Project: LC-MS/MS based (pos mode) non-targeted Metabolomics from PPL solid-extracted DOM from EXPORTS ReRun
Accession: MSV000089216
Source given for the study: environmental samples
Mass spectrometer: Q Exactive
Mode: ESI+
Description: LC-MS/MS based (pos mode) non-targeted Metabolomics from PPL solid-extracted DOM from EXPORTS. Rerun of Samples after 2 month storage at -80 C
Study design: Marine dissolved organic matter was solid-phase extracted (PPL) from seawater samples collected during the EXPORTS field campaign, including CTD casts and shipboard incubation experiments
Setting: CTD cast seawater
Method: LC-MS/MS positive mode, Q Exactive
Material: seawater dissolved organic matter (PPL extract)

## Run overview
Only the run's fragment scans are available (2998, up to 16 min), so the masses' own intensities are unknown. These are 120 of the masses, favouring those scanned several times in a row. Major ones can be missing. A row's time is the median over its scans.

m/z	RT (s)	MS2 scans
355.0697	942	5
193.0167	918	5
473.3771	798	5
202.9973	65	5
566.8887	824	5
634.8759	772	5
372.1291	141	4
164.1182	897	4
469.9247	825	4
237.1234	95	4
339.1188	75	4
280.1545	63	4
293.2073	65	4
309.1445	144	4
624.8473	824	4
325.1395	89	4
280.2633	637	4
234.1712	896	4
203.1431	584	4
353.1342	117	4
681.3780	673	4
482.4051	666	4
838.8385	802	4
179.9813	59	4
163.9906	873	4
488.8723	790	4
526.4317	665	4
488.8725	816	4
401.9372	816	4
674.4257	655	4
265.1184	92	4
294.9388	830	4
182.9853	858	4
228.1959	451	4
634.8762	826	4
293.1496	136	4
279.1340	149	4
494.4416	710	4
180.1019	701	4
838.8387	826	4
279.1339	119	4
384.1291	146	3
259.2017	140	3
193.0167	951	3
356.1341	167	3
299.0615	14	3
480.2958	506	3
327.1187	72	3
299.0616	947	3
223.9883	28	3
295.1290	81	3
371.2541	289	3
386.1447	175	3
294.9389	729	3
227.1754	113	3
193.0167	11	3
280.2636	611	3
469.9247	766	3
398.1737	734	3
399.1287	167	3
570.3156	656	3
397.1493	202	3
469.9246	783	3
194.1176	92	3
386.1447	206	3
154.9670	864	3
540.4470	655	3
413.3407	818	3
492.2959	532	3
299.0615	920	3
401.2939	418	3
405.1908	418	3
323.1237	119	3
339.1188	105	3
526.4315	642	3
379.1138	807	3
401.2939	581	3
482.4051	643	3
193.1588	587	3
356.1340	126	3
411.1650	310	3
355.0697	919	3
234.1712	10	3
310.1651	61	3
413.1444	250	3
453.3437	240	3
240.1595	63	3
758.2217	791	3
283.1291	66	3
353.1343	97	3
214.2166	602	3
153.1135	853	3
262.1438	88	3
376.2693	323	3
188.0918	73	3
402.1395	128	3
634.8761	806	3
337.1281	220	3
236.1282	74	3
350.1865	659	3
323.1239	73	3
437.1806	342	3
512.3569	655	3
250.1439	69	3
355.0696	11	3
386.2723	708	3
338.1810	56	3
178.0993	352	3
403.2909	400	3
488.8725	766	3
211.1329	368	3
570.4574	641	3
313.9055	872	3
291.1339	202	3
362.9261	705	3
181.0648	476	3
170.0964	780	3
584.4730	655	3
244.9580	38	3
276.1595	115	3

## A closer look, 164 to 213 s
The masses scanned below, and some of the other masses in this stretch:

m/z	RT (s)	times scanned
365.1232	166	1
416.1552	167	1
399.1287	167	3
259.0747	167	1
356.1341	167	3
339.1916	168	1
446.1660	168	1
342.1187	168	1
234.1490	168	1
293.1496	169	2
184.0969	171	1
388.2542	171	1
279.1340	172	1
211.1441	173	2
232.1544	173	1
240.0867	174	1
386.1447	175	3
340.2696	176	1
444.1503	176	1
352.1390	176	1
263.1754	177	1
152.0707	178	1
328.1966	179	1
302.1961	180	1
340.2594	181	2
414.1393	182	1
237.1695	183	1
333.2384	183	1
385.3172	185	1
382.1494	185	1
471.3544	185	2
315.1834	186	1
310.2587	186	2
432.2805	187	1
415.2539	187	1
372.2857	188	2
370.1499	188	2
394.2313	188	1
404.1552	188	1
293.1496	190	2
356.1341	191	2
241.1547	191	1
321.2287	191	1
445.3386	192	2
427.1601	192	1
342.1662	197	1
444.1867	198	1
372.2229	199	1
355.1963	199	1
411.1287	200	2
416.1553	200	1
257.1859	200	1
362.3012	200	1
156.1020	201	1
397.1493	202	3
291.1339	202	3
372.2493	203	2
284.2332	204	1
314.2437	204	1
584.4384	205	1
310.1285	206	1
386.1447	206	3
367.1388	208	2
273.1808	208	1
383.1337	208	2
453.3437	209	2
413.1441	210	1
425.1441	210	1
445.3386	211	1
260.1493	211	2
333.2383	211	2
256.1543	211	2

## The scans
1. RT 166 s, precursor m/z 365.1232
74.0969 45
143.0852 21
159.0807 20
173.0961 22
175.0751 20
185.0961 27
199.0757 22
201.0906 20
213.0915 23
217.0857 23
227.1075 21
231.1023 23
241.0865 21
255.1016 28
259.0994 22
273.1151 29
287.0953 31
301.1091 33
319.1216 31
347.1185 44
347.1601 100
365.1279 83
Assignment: Neutral losses: CH2O2 + H2O to 301.1091. Small ions: 159.0807 C11H11O+, 74.0969 C4H12N+.

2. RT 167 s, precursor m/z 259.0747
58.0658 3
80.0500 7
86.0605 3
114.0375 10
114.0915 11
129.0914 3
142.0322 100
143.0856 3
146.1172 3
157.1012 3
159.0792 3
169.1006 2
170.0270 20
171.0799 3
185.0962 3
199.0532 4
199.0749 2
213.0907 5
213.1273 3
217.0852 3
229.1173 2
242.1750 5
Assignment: Likely formula C10H14N2O4S ([M+H]+, ion C10H15N2O4S+). (p = 0.84). Likely class: Carboxylic acids and derivatives.
Assigned peaks:
  80.0500: C5H6N+
  114.0375: C5H8NS+
  114.0915: C6H12NO+
  142.0322: C6H8NOS+
  170.0270: C7H8NO2S+ (C3H7NO2 lost)

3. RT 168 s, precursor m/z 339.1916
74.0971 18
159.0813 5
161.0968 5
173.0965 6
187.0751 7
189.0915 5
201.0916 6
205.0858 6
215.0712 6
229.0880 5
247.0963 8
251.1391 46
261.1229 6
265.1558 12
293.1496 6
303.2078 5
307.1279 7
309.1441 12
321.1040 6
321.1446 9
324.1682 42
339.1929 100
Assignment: Candidate ion formulas, none certain: C17H27N2O5+ 0.36. Neutral losses: C2H6O to 293.1496. Small ions: 74.0971 C4H12N+.

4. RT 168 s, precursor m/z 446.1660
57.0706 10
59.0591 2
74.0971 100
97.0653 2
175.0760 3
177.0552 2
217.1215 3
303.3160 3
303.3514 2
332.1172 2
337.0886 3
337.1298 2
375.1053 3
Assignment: Small ions: 74.0971 C4H12N+.

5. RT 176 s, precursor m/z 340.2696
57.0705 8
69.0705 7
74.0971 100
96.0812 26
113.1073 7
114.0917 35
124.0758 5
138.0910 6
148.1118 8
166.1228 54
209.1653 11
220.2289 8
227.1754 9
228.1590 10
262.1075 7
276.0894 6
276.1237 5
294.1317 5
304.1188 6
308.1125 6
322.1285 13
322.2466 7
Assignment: Small ions: 124.0758 C7H10NO+, 114.0917 C6H12NO+, 113.1073 C6H13N2+, 96.0812 C6H10N+, 74.0971 C4H12N+, 69.0705 C5H9+, 57.0705 C4H9+.

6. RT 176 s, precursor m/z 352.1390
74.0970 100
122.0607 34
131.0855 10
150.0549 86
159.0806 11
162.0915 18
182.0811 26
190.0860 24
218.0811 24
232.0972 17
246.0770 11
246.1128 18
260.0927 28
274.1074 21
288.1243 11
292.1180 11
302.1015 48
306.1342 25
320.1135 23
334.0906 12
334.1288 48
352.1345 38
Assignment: Likely formula C17H21NO7 ([M+H]+, ion C17H22NO7+). (p = 0.83).
Assigned peaks:
  74.0970: C4H12N+
  122.0607: C7H8NO+
  131.0855: C10H11+
  150.0549: C8H8NO2+
  159.0806: C11H11O+
  162.0915: C10H12NO+
  182.0811: C9H12NO3+
  190.0860: C11H12NO2+
  218.0811: C12H12NO3+
  232.0972: C13H14NO3+
  246.0770: C13H12NO4+
  246.1128: C14H16NO3+
  260.0927: C14H14NO4+ (C3H8O3 lost)
  274.1074: C15H16NO4+ (C2H6O3 lost)
  288.1243: C16H18NO4+ (CH2O2 + H2O lost)
  292.1180: C15H18NO5+ (C2H4O2 lost)
  306.1342: C16H20NO5+ (CH2O2 lost)
  320.1135: C16H18NO6+ (CH4O lost)
  334.1288: C17H20NO6+ (H2O lost)

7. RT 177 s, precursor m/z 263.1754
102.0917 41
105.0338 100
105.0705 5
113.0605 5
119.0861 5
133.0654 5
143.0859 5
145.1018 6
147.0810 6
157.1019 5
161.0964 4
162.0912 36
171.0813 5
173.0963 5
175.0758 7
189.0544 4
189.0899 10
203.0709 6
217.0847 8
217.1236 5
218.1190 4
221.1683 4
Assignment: Tentative composition C15H23N2O2+. (p = 0.78).
Assigned peaks:
  102.0917: C5H12NO+
  105.0338: C7H5O+
  105.0705: C8H9+
  113.0605: C6H9O2+
  119.0861: C9H11+
  133.0654: C9H9O+
  143.0859: C11H11+
  145.1018: C11H13+
  147.0810: C10H11O+
  157.1019: C12H13+
  161.0964: C11H13O+
  162.0912: C10H12NO+
  171.0813: C12H11O+
  173.0963: C12H13O+ (C3H10N2O lost)
  175.0758: C11H11O2+ (C4H12N2 lost)
  217.1236: C14H17O2+ (CH6N2 lost)
  218.1190: C13H16NO2+ (C2H7N lost)

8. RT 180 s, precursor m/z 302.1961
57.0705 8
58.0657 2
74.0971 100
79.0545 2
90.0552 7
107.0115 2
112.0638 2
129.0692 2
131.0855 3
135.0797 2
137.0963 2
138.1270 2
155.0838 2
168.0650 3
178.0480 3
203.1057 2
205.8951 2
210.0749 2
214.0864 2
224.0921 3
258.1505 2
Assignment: Tentative composition C15H28NO5+. (p = 0.79).
Assigned peaks:
  57.0705: C4H9+
  74.0971: C4H12N+
  90.0552: C3H8NO2+

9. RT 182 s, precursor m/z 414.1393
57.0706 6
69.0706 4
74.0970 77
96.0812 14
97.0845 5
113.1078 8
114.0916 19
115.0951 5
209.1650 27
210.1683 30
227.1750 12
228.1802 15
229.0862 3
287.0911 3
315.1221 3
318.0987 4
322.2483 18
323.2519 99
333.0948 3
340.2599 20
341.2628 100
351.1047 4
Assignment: Small ions: 114.0916 C6H12NO+, 113.1078 C6H13N2+, 96.0812 C6H10N+, 74.0970 C4H12N+.

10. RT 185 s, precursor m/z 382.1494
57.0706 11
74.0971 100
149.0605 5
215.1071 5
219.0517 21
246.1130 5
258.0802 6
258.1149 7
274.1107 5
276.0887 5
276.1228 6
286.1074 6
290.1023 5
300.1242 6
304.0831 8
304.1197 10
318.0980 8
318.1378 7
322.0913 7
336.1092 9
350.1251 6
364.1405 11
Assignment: Tentative composition C18H24NO8+. (p = 0.79).
Assigned peaks:
  57.0706: C4H9+
  74.0971: C4H12N+
  149.0605: C9H9O2+
  215.1071: C14H15O2+
  246.1130: C14H16NO3+
  286.1074: C16H16NO4+
  290.1023: C15H16NO5+ (C3H8O3 lost)
  300.1242: C17H18NO4+
  304.0831: C15H14NO6+
  304.1197: C16H18NO5+ (C2H6O3 lost)
  318.0980: C16H16NO6+
  336.1092: C16H18NO7+ (C2H6O lost)
  350.1251: C17H20NO7+ (CH4O lost)
  364.1405: C18H22NO7+ (H2O lost)

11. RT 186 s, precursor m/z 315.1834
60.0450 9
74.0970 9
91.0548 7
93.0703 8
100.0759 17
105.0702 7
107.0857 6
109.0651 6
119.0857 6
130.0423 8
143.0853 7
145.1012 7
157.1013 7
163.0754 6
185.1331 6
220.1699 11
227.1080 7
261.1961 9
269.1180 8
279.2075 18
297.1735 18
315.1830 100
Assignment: Candidate ion formulas, none certain: C16H28ClN2O2+ 0.16. Neutral losses: H2O to 297.1735, HCl to 279.2075. Small ions: 157.1013 C12H13+, 145.1012 C11H13+, 119.0857 C9H11+, 109.0651 C7H9O+, 107.0857 C8H11+, 105.0702 C8H9+, 100.0759 C5H10NO+, 93.0703 C7H9+, 91.0548 C7H7+, 74.0970 C4H12N+, 60.0450 C2H6NO+. Commonly read as 91.0548 (benzyl or tropylium), though other structures fit.

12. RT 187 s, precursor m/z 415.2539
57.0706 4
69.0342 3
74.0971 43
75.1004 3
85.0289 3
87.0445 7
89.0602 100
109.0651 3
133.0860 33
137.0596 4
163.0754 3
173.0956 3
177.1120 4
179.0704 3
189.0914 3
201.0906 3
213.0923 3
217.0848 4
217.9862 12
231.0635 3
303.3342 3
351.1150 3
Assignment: Likely Nonaethylene glycol, OCCOCCOCCOCCOCCOCCOCCOCCOCCO (C18H38O10, [M+H]+). (p = 0.83).
Possible structures for C18H38O10 [M+H]+ (probability):
  Nonaethylene glycol, OCCOCCOCCOCCOCCOCCOCCOCCOCCO, p=0.83
  something else, p=0.17
Assigned peaks:
  87.0445: C4H7O2+
  89.0602: C4H9O2+ (*CCOCCO)
  133.0860: C6H13O3+ (*CCOCCOCCO)
  177.1120: C8H17O4+ (*CCOCCOCCOCCO)

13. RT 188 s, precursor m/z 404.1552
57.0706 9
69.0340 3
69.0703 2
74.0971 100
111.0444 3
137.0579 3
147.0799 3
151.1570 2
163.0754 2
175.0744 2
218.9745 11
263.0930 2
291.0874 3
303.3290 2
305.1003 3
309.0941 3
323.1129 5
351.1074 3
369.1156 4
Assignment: Tentative composition C17H26NO10+. This ion alone may not settle the call. (p = 0.87).
Assigned peaks:
  57.0706: C4H9+
  74.0971: C4H12N+
  323.1129: C16H19O7+

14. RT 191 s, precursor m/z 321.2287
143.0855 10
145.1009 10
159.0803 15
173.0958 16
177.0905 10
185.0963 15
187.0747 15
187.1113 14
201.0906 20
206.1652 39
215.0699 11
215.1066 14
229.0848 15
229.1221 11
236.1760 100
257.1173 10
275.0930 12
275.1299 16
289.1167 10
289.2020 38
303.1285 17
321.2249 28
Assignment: Not annotated.

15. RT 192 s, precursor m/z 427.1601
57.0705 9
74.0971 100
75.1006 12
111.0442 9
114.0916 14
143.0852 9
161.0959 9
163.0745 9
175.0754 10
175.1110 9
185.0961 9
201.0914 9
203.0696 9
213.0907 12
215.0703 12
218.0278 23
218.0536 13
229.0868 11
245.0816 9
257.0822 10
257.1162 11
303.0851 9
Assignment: Tentative composition C20H27O10+. This ion alone may not settle the call. Some main peaks are unassigned, so the spectrum may be mixed.

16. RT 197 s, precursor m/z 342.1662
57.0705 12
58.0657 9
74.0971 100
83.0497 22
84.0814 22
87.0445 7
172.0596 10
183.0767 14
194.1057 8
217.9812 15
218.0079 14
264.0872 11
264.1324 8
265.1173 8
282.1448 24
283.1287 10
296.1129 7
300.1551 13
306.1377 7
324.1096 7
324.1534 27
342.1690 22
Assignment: Tentative composition C15H24N3O6+. A better scan would help confirm this. (p = 0.77).
Assigned peaks:
  57.0705: C4H9+
  58.0657: C3H8N+
  74.0971: C4H12N+
  83.0497: C5H7O+
  84.0814: C5H10N+
  87.0445: C4H7O2+
  183.0767: C8H11N2O3+
  264.0872: C13H14NO5+
  282.1448: C13H20N3O4+ (C2H4O2 lost)
  296.1129: C14H18NO6+ (CH6N2 lost)
  342.1690: C15H24N3O6+ (precursor)

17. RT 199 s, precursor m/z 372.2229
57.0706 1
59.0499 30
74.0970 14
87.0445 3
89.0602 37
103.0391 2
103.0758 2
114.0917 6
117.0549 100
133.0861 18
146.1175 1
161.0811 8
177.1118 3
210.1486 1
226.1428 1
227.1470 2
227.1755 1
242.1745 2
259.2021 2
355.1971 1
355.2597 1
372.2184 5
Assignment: [M+NH4]+ of C15H30O9; best candidate, uncertain: COC(=O)COCCOCCOCCOCCOCCOCCO. (p = 0.52). Likely class: Carboxylic acids and derivatives.
Possible structures for C15H30O9 [M+NH4]+ (probability):
  COC(=O)COCCOCCOCCOCCOCCOCCO, p=0.52
  O=C(O)CCOCCOCCOCCOCCOCCOCCO, p=0.04
  COCC(=O)OCCOCCOCCOCCOCCOCCO, p=0.04
  something else, p=0.40
Assigned peaks:
  59.0499: C3H7O+
  89.0602: C4H9O2+
  117.0549: C5H9O3+
  133.0861: C6H13O3+
  161.0811: C7H13O4+

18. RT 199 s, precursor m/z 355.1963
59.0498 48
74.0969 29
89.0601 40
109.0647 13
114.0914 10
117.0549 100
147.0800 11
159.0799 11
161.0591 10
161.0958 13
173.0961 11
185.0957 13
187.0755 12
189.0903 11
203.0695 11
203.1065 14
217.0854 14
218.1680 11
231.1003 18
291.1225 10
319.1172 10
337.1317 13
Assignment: Appears at about the same time as scan 17, and together they fit one molecule, C15H30O9, as [M+NH4]+ there and [M+H]+ here. That would make the ion C15H31O9+.
Possible structures for C15H30O9 [M+H]+ (probability):
  O=C(O)CCOCCOCCOCCOCCOCCOCCO, p=0.11
  something else, p=0.89
Assigned peaks:
  59.0498: C3H7O+
  89.0601: C4H9O2+
  109.0647: C7H9O+
  117.0549: C5H9O3+
  147.0800: C10H11O+
  161.0958: C11H13O+
  173.0961: C12H13O+
  185.0957: C13H13O+
  187.0755: C12H11O2+

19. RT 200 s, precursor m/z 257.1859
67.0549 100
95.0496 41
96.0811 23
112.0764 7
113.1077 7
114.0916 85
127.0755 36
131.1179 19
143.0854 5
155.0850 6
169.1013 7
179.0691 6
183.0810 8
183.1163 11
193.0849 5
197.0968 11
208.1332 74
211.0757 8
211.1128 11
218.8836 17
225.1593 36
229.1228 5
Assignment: Likely formula C13H24N2O3 ([M+H]+, ion C13H25N2O3+). (p = 0.85).
Assigned peaks:
  67.0549: C5H7+
  95.0496: C6H7O+
  96.0811: C6H10N+
  112.0764: C6H10NO+
  113.1077: C6H13N2+
  114.0916: C6H12NO+
  127.0755: C7H11O2+
  131.1179: C6H15N2O+
  143.0854: C11H11+
  208.1332: C12H18NO2+

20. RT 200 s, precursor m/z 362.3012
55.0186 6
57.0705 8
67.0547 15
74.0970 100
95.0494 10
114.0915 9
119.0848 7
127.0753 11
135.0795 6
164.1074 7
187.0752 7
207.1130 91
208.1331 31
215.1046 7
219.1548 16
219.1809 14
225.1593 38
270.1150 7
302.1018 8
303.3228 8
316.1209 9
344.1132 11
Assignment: Small ions: 114.0915 C6H12NO+, 95.0494 C6H7O+, 74.0970 C4H12N+, 67.0547 C5H7+, 57.0705 C4H9+.

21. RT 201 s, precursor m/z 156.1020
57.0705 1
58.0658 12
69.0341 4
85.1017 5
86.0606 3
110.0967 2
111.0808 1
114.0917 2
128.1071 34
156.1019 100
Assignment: Likely formula C8H13NO2 ([M+H]+, ion C8H14NO2+). (p = 0.89).
Assigned peaks:
  58.0658: C3H8N+ (C5H6O2 lost)
  69.0341: C4H5O+ (C4H9NO lost)
  85.1017: C6H13+ (C2HNO2 lost)
  86.0606: C4H8NO+ (C4H6O lost)
  110.0967: C7H12N+ (CH2O2 lost)
  111.0808: C7H11O+ (CH3NO lost)
  114.0917: C6H12NO+ (C2H2O lost)
  128.1071: C7H14NO+ (CO lost)
  156.1019: C8H14NO2+ (precursor)

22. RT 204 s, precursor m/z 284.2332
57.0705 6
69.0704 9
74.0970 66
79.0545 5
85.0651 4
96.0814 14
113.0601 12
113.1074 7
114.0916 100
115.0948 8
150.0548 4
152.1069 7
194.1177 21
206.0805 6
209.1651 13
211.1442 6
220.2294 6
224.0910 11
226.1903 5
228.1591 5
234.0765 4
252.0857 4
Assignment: Candidate ion formulas, none certain: C15H30N3O2+ 0.48. Small ions: 114.0916 C6H12NO+, 113.1074 C6H13N2+, 113.0601 C6H9O2+, 96.0814 C6H10N+, 74.0970 C4H12N+, 69.0704 C5H9+, 57.0705 C4H9+.

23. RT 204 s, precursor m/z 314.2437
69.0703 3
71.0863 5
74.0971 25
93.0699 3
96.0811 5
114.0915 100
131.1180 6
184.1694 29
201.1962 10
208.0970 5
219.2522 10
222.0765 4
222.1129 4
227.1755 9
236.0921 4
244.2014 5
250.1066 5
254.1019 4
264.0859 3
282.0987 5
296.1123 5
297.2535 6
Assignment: Likely formula C16H31N3O3 ([M+H]+, ion C16H32N3O3+). A better scan would help confirm this. (p = 0.81).
Assigned peaks:
  71.0863: C5H11+
  74.0971: C4H12N+
  96.0811: C6H10N+
  114.0915: C6H12NO+
  131.1180: C6H15N2O+
  184.1694: C11H22NO+
  201.1962: C11H25N2O+
  227.1755: C12H23N2O2+ (C4H9NO lost)

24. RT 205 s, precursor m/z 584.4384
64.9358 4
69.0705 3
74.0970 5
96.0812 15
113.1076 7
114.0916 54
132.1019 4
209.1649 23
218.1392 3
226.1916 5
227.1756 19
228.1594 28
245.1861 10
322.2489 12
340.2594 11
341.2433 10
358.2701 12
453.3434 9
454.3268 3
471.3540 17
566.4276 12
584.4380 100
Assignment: Likely NCCCCCC(=O)NCCCCCC(=O)NCCCCCC(=O)NCCCCCC(=O)NCCCCCC(=O)O (C30H57N5O6, [M+H]+). (p = 0.80). Likely class: Fatty Acyls.
Possible structures for C30H57N5O6 [M+H]+ (probability):
  NCCCCCC(=O)NCCCCCC(=O)NCCCCCC(=O)NCCCCCC(=O)NCCCCCC(=O)O, p=0.80
  something else, p=0.20
Assigned peaks:
  69.0705: C5H9+
  74.0970: C4H12N+ (*CCCCN)
  96.0812: C6H10N+
  113.1076: C6H13N2+
  114.0916: C6H12NO+ (*C(=O)CCCCCN)
  132.1019: C6H14NO2+ (*NCCCCCC(=O)O)
  209.1649: C12H21N2O+
  218.1392: C10H20NO4+
  226.1916: C12H24N3O+
  227.1756: C12H23N2O2+ (*C(=O)CCCCCNC(=O)CCCCCN)
  228.1594: C12H22NO3+ (*CCCCCC(=O)NCCCCCC(=O)O)
  245.1861: C12H25N2O3+ (*NCCCCCC(=O)NCCCCCC(=O)O)
  322.2489: C18H32N3O2+
  341.2433: C16H31N5O3+•
  358.2701: C18H36N3O4+ (*NCCCCCC(=O)NCCCCCC(=O)NCCCCCC(=O)O)
  584.4380: C30H58N5O6+ (precursor)

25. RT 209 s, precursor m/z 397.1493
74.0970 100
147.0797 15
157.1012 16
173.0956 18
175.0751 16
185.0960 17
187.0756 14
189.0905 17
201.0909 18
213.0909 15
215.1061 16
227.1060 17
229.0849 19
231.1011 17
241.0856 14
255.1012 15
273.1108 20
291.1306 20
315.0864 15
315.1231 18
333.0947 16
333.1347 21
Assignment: Tentative composition C19H25O9+. A better scan would help confirm this.

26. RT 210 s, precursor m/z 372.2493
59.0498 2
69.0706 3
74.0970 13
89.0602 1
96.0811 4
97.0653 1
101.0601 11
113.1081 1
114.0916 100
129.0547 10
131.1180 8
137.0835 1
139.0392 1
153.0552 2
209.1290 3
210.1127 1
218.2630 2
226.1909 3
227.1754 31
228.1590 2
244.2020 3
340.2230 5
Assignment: Likely formula C18H33N3O5 ([M+H]+, ion C18H34N3O5+). (p = 0.83).
Assigned peaks:
  74.0970: C4H12N+
  96.0811: C6H10N+
  101.0601: C5H9O2+
  114.0916: C6H12NO+
  129.0547: C6H9O3+
  131.1180: C6H15N2O+
  227.1754: C12H23N2O2+

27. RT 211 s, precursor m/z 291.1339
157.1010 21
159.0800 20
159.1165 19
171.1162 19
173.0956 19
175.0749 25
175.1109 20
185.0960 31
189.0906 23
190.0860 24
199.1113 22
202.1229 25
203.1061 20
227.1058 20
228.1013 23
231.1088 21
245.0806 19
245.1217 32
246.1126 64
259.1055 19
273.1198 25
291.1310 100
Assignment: Neutral losses: CH3NO to 246.1126.

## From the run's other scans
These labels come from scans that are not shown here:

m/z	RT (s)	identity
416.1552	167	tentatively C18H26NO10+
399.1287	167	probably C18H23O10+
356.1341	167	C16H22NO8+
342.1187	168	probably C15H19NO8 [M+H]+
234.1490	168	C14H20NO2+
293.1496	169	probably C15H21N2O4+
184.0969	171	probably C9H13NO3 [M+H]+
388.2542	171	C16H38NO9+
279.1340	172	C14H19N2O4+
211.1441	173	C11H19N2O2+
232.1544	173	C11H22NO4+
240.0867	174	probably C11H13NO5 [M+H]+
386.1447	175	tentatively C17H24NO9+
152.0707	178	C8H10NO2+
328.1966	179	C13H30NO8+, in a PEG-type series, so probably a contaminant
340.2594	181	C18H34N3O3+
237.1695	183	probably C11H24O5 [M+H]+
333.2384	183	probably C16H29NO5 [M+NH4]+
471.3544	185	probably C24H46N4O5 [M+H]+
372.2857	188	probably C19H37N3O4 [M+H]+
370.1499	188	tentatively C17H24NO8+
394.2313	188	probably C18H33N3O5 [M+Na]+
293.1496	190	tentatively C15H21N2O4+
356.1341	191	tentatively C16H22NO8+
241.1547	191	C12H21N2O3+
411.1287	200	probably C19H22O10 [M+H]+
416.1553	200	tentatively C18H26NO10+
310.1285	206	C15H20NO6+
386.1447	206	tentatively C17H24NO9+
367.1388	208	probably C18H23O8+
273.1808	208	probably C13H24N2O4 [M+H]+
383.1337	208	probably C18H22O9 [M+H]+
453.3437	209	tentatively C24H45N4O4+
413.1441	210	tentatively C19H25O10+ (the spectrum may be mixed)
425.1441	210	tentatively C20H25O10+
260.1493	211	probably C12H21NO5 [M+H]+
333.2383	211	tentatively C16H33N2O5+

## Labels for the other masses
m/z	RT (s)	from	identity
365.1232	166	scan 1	not assigned
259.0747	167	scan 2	probably C10H14N2O4S [M+H]+
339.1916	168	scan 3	not assigned
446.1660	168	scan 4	not assigned
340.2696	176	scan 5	not assigned
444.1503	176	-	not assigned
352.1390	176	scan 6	probably C17H21NO7 [M+H]+
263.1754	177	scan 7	tentatively C15H23N2O2+
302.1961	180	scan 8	tentatively C15H28NO5+
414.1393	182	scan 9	not assigned
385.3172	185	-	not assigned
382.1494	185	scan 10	tentatively C18H24NO8+
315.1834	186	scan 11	not assigned
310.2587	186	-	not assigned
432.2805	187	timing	probably [M+NH4]+ of the molecule that gives 415.2539 (likely Nonaethylene glycol), usually a lab contaminant
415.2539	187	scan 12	likely Nonaethylene glycol, C18H38O10 [M+H]+, usually a lab contaminant
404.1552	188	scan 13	tentatively C17H26NO10+
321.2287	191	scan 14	not assigned
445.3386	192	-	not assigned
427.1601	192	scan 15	tentatively C20H27O10+ (the spectrum may be mixed)
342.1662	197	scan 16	tentatively C15H24N3O6+
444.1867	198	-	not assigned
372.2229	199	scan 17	tentatively COC(=O)COCCOCCOCCOCCOCCOCCO, C15H30O9 [M+NH4]+, usually a lab contaminant
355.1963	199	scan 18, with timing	probably [M+H]+ of the molecule that gives 372.2229 (tentatively COC(=O)COCCOCCOCCOCCOCCOCCO), usually a lab contaminant
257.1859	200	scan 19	probably C13H24N2O3 [M+H]+
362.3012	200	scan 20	not assigned
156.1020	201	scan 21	probably C8H13NO2 [M+H]+
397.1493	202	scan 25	tentatively C19H25O9+
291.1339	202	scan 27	not assigned
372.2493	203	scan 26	probably C18H33N3O5 [M+H]+
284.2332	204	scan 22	not assigned
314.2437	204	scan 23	probably C16H31N3O3 [M+H]+
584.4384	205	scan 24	likely NCCCCCC(=O)NCCCCCC(=O)NCCCCCC(=O)NCCCCCC(=O)NCCCCCC(=O)O, C30H57N5O6 [M+H]+, usually a lab contaminant
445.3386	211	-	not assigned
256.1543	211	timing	probably [M+H-NH3]+ of the molecule that gives 273.1808 (C13H24N2O4)

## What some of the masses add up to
- At 187 s, 2 masses probably come from one molecule, likely Nonaethylene glycol (C18H38O10), usually a lab contaminant: 415.2539 [M+H]+ and 432.2805 [M+NH4]+.
- At 199 s, 2 masses probably come from one molecule, tentatively COC(=O)COCCOCCOCCOCCOCCOCCO (C15H30O9), usually a lab contaminant: 372.2229 [M+NH4]+ and 355.1963 [M+H]+.
- At 208 s, 2 masses probably come from one molecule, C13H24N2O4: 273.1808 [M+H]+ and 256.1543 [M+H-NH3]+.